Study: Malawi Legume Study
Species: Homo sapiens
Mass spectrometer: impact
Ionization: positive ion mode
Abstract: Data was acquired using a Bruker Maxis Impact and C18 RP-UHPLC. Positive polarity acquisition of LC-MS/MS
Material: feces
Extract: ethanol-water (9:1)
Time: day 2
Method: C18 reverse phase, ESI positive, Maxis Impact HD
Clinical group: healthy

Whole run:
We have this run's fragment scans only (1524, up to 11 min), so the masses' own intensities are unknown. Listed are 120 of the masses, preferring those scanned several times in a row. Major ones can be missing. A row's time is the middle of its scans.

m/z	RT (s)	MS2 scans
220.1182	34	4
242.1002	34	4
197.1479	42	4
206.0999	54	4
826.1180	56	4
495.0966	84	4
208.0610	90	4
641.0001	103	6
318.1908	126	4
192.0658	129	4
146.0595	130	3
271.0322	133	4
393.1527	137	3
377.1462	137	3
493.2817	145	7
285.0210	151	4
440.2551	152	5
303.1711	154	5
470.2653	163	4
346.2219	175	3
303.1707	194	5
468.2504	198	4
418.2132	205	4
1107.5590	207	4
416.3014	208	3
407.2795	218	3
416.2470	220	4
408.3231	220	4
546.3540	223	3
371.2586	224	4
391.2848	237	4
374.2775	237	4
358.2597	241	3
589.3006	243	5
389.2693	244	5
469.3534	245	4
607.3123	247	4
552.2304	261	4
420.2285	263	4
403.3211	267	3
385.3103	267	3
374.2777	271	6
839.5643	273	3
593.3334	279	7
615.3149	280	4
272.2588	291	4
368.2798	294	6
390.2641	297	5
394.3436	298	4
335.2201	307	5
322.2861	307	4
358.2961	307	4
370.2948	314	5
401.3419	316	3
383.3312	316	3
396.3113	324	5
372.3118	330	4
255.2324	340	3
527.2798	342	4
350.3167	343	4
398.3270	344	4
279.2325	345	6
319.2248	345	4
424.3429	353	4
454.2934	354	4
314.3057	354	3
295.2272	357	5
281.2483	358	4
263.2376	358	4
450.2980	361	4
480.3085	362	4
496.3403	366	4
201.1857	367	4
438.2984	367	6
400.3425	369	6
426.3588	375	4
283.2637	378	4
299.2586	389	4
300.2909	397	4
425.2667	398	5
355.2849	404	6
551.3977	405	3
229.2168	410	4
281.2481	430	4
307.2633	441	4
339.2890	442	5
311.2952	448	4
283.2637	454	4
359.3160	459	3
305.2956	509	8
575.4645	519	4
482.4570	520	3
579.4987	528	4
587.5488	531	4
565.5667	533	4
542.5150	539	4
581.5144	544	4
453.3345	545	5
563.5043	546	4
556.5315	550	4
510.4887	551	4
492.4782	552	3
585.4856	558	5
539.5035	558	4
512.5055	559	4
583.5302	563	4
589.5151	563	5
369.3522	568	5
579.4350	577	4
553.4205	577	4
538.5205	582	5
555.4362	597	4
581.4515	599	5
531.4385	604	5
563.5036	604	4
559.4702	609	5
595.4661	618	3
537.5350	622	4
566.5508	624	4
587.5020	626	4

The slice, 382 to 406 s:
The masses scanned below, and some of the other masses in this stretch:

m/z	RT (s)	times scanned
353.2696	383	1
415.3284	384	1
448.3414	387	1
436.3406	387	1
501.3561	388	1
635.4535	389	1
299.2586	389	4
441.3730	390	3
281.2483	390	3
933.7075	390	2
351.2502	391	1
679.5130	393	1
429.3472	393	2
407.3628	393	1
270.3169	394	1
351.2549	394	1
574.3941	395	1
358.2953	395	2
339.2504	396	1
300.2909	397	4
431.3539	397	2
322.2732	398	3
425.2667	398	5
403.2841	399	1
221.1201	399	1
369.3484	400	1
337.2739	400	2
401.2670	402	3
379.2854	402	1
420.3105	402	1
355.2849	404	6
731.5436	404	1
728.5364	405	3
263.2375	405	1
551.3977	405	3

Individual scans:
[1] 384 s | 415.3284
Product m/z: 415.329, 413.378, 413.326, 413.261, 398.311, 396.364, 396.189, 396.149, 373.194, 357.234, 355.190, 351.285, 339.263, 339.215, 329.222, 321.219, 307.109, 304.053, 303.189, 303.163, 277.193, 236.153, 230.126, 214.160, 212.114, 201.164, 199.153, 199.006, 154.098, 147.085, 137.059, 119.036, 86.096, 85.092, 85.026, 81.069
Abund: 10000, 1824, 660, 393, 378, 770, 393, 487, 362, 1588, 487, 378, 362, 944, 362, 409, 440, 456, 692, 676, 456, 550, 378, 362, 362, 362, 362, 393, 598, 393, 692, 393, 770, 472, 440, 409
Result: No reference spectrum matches. No formula scored well. Fragments with one fitting formula: 154.098 C7H12N3O+, 86.096 C5H12N+.

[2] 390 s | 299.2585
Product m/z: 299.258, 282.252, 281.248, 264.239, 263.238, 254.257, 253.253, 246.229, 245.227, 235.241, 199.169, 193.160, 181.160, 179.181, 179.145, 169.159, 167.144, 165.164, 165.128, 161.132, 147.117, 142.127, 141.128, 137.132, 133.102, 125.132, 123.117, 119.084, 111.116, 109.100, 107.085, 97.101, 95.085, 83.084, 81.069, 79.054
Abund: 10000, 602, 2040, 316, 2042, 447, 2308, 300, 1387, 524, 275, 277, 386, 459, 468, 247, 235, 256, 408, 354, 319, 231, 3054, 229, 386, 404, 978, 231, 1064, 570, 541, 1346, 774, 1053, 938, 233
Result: C18H35O3+; most likely C18H34O3 as [M+H]+. No structure assigned. Likely class: Fatty Acyls.
Peak formulas, by exact mass: 79.054 C6H7+; 81.069 C6H9+; 83.084 C6H11+; 95.085 C7H11+; 97.101 C7H13+; 107.085 C8H11+; 111.116 C8H15+; 123.117 C9H15+; 125.132 C9H17+; 137.132 C10H17+; 141.128 C9H17O+; 147.117 C11H15+; 161.132 C12H17+; 165.164 C12H21+; 169.159 C11H21O+; 199.169 C12H23O2+; 235.241 C17H31+ loss of CH2O2 + H2O; 253.253 C17H33O+ loss of CH2O2; 281.248 C18H33O2+ loss of H2O; 299.258 C18H35O3+ (precursor)
Candidates for C18H34O3 [M+H]+, with the chance of each: 10-Oxooctadecanoic acid, CCCCCCCCC(=O)CCCCCCCCC(=O)O: 0.26; FA 18:1+1O, CCCCCCCCC1OC1CCCCCCCC(=O)O: 0.05; none of these: 0.69

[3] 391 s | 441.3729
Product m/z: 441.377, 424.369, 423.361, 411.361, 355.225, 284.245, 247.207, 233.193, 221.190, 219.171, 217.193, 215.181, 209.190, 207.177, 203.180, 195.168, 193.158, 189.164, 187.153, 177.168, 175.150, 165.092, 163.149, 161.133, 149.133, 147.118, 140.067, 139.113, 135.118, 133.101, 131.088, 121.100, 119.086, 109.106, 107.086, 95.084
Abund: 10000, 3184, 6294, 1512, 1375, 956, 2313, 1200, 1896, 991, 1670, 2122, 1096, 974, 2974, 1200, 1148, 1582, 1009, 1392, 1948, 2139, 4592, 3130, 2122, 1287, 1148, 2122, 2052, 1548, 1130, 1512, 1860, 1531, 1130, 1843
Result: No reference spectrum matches. Candidate ion formulas, none certain: C30H49O2+ 0.94. Assuming C30H49O2+: fragments: 423.361 C30H47O+, 411.361 C29H47O+, 221.190 C15H25O+, 209.190 C14H25O+, 203.180 C15H23+, 193.158 C13H21O+, 189.164 C14H21+, 163.149 C12H19+, 161.133 C12H17+, 149.133 C11H17+, 133.101 C10H13+, 119.086 C9H11+, 107.086 C8H11+. Losses from the precursor: H2O to 423.361, CH2O to 411.361.

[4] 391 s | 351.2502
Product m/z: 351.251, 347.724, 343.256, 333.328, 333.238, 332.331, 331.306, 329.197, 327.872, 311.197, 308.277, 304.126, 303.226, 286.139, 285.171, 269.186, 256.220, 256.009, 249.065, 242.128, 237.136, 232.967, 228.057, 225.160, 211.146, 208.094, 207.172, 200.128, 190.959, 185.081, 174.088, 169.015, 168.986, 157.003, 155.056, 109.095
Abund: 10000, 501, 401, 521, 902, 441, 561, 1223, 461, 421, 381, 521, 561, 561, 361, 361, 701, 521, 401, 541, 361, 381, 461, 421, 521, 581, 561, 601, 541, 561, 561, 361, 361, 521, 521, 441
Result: Tentative composition C19H36NaO4+. This ion alone may not settle the call.

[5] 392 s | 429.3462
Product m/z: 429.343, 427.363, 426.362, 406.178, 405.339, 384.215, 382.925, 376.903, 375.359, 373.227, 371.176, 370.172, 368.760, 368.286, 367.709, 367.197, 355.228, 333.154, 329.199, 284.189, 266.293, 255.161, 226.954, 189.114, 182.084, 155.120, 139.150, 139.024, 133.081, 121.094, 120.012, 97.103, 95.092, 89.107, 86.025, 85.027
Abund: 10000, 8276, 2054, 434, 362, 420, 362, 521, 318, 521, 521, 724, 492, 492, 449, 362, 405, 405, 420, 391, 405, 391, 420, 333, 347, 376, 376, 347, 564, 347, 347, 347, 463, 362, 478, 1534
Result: The ion is C25H46N2NaO2+. This ion alone may not settle the call.

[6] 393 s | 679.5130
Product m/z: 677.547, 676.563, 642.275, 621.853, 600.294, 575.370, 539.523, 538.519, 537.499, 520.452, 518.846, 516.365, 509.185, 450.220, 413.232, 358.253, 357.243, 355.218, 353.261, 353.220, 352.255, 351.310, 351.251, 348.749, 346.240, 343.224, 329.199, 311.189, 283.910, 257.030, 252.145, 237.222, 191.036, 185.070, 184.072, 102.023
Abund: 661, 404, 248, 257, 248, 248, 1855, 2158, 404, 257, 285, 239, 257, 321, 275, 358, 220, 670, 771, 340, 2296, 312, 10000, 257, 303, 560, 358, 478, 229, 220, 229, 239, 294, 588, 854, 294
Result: Tentative composition C38H72NaO8+. This scan alone may not settle the call.
Peak formulas, by exact mass: 351.251 C19H36NaO4+; 537.499 C36H66NaO+

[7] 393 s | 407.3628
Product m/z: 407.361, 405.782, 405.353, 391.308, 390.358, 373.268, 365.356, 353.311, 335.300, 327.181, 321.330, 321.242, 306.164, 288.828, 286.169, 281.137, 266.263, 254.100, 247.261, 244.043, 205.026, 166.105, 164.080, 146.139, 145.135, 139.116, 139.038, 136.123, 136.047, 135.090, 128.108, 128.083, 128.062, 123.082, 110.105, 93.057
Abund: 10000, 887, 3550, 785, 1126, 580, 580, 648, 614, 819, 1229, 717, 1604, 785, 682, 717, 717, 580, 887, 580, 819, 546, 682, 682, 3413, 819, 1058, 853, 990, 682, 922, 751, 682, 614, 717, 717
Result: Tentative composition C25H47N2O2+. This scan alone may not settle the call.

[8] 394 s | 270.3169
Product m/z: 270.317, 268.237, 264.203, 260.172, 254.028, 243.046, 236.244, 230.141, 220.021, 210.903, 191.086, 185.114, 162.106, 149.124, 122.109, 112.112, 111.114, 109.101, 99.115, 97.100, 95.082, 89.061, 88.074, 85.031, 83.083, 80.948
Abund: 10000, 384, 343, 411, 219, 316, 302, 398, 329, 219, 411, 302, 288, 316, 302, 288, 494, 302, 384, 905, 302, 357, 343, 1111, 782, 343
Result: Tentative composition C18H40N+. This scan alone may not settle the call.

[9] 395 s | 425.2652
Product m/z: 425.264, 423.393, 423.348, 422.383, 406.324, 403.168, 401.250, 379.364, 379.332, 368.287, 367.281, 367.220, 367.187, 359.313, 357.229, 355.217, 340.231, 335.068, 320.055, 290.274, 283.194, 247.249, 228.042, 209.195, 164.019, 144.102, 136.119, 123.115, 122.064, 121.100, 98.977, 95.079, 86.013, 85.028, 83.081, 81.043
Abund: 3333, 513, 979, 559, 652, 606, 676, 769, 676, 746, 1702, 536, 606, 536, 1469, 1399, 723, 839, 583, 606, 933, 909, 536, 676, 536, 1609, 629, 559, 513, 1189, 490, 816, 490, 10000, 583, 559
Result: Tentative composition C22H37N2O6+.
Peak formulas, by exact mass: 85.028 C4H5O2+; 144.102 C7H14NO2+; 164.019 C4H6NO6+; 367.187 C18H27N2O6+ loss of C4H10; 425.264 C22H37N2O6+ (precursor)

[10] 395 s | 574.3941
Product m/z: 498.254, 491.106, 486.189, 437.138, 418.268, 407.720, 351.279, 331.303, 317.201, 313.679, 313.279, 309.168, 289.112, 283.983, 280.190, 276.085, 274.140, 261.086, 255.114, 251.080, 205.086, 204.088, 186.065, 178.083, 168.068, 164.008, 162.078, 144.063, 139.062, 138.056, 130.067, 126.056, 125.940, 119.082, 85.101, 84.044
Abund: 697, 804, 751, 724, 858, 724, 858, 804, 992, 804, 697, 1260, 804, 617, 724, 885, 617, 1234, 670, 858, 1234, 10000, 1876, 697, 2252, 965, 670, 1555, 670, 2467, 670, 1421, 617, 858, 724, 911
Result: Tentative composition C30H56NO9+. This scan alone may not settle the call.

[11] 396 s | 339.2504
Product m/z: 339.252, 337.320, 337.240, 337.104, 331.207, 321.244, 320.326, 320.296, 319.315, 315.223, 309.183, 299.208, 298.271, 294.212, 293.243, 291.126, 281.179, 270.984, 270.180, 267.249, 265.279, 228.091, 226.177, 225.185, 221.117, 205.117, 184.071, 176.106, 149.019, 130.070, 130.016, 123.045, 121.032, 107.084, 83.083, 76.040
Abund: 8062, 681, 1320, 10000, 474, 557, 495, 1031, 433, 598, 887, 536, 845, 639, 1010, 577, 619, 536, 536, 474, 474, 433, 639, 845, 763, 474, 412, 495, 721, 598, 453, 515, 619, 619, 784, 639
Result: Tentative composition C18H36NaO4+. This scan alone may not settle the call. Much of the strong signal is not assigned to this ion.

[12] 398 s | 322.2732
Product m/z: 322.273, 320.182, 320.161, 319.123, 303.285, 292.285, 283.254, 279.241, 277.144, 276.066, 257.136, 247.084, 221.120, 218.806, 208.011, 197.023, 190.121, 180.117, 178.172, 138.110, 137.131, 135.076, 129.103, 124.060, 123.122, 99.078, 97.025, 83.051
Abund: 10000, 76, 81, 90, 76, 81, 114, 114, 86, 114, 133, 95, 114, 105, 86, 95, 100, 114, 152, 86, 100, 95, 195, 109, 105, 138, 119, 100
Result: Tentative composition C20H36NO2+. This scan alone may not settle the call.

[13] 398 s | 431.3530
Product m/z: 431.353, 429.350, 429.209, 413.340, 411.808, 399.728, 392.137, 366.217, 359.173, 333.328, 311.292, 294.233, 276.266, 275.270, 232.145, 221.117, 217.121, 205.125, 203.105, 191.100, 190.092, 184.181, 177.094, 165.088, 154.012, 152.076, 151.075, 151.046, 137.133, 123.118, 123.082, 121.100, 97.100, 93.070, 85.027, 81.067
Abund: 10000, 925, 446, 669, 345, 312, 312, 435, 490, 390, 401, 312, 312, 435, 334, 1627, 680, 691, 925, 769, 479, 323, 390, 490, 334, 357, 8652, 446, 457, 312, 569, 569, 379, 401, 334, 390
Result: Tentative composition C28H47O3+.
Peak formulas, by exact mass: 93.070 C7H9+; 121.100 C9H13+; 137.133 C10H17+; 151.075 C9H11O2+; 221.117 C13H17O3+; 413.340 C28H45O2+ loss of H2O; 431.353 C28H47O3+ (precursor)

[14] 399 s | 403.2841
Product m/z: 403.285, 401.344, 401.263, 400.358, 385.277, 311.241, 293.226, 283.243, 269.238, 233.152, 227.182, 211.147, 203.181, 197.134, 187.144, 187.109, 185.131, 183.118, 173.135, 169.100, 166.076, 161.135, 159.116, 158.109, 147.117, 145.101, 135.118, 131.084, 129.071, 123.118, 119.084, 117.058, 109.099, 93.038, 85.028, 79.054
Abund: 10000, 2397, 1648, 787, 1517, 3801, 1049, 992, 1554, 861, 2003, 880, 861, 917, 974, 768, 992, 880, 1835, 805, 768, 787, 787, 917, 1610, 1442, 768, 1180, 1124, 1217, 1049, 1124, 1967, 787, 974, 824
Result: Tentative composition C25H39O4+.

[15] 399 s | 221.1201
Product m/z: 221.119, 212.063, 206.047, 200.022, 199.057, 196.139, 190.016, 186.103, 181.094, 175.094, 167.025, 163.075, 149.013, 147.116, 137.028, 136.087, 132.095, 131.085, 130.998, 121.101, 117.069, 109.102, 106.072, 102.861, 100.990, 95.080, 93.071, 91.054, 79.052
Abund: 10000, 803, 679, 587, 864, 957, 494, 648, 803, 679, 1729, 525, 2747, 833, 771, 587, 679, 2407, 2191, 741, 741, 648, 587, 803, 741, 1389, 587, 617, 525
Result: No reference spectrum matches. No formula scored well.

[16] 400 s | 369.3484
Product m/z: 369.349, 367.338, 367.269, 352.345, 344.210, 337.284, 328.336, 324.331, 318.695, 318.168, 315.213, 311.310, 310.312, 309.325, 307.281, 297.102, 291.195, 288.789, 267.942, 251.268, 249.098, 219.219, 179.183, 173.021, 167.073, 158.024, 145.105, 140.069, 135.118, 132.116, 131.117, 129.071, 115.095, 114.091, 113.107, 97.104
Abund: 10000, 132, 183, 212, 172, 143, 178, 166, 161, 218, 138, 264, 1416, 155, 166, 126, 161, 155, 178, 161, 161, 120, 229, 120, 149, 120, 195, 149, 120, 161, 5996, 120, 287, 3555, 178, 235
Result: C22H45N2O2+; most likely C22H44N2O2 as [M+H]+. No structure assigned. This scan alone may not settle the call.
Peak formulas, by exact mass: 114.091 C6H12NO+; 131.117 C6H15N2O+; 369.349 C22H45N2O2+ (precursor)

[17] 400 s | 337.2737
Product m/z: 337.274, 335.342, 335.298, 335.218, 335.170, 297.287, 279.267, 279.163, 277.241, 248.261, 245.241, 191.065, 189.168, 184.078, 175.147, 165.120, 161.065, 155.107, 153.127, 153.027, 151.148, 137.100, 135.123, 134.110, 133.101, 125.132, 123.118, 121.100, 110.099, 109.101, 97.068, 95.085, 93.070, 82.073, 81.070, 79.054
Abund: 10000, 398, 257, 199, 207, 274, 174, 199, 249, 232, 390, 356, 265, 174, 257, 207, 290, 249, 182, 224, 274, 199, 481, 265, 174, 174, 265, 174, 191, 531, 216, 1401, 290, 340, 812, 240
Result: The ion is C21H37O3+.

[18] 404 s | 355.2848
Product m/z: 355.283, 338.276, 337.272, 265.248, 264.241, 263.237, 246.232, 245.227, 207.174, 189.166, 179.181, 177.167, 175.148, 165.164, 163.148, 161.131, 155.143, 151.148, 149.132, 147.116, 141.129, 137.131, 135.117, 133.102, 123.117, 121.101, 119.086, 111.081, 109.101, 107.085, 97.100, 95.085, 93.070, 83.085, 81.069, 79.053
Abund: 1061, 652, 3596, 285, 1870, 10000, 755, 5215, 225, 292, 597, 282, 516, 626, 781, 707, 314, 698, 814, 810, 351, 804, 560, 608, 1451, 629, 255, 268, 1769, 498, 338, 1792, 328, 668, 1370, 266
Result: Lipid MG 18:2 (C21H38O4, [M+H]+), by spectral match. Belongs to monoacylglycerol.
Peak formulas, by exact mass: 81.069 C6H9+; 83.085 C6H11+; 93.070 C7H9+; 95.085 C7H11+; 97.100 C7H13+; 107.085 C8H11+; 109.101 C8H13+; 111.081 C7H11O+; 119.086 C9H11+; 121.101 C9H13+; 123.117 C9H15+; 133.102 C10H13+; 135.117 C10H15+; 137.131 C10H17+; 147.116 C11H15+; 149.132 C11H17+; 151.148 C11H19+; 155.143 C10H19O+; 163.148 C12H19+; 165.164 C12H21+; 175.148 C13H19+; 207.174 C14H23O+; 245.227 C18H29+; 263.237 C18H31O+ loss of C3H8O3; 337.272 C21H37O3+ loss of H2O; 355.283 C21H39O4+ (precursor)

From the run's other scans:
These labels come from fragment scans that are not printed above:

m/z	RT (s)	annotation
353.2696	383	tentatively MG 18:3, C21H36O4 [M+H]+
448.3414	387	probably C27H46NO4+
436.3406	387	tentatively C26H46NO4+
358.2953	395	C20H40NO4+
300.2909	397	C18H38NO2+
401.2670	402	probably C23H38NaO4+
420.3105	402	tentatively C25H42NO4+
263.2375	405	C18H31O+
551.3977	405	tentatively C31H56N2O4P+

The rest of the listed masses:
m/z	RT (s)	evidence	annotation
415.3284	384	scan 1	unknown
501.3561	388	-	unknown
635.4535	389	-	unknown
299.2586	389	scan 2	probably C18H34O3 [M+H]+
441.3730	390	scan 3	unknown
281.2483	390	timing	probably [M+H-H2O]+ of the molecule that gives 299.2586 (C18H34O3)
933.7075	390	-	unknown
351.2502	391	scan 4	tentatively C19H36NaO4+
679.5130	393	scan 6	tentatively C38H72NaO8+
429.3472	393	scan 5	probably C25H46N2NaO2+
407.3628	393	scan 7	tentatively C25H47N2O2+
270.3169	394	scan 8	tentatively C18H40N+
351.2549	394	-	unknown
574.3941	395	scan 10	tentatively C30H56NO9+
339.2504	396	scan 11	tentatively C18H36NaO4+ (the spectrum may be mixed)
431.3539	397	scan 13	tentatively C28H47O3+
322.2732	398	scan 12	tentatively C20H36NO2+
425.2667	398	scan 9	tentatively C22H37N2O6+
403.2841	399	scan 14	tentatively C25H39O4+
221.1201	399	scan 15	unknown
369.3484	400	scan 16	probably C22H44N2O2 [M+H]+
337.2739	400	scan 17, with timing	probably [M+H-H2O]+ of the molecule that gives 355.2849 (putatively MG 18:2)
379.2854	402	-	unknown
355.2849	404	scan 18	putatively MG 18:2, C21H38O4 [M+H]+
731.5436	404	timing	probably [2M+Na]+ of the molecule that gives 355.2849 (putatively MG 18:2)
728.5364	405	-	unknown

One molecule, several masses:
- At 389 s, 2 masses probably come from one molecule, C18H34O3: 299.2586 [M+H]+ and 281.2483 [M+H-H2O]+.
- At 404 s, 3 masses probably come from one molecule, putatively MG 18:2 (C21H38O4): 355.2849 [M+H]+, 337.2739 [M+H-H2O]+ and 731.5436 [2M+Na]+.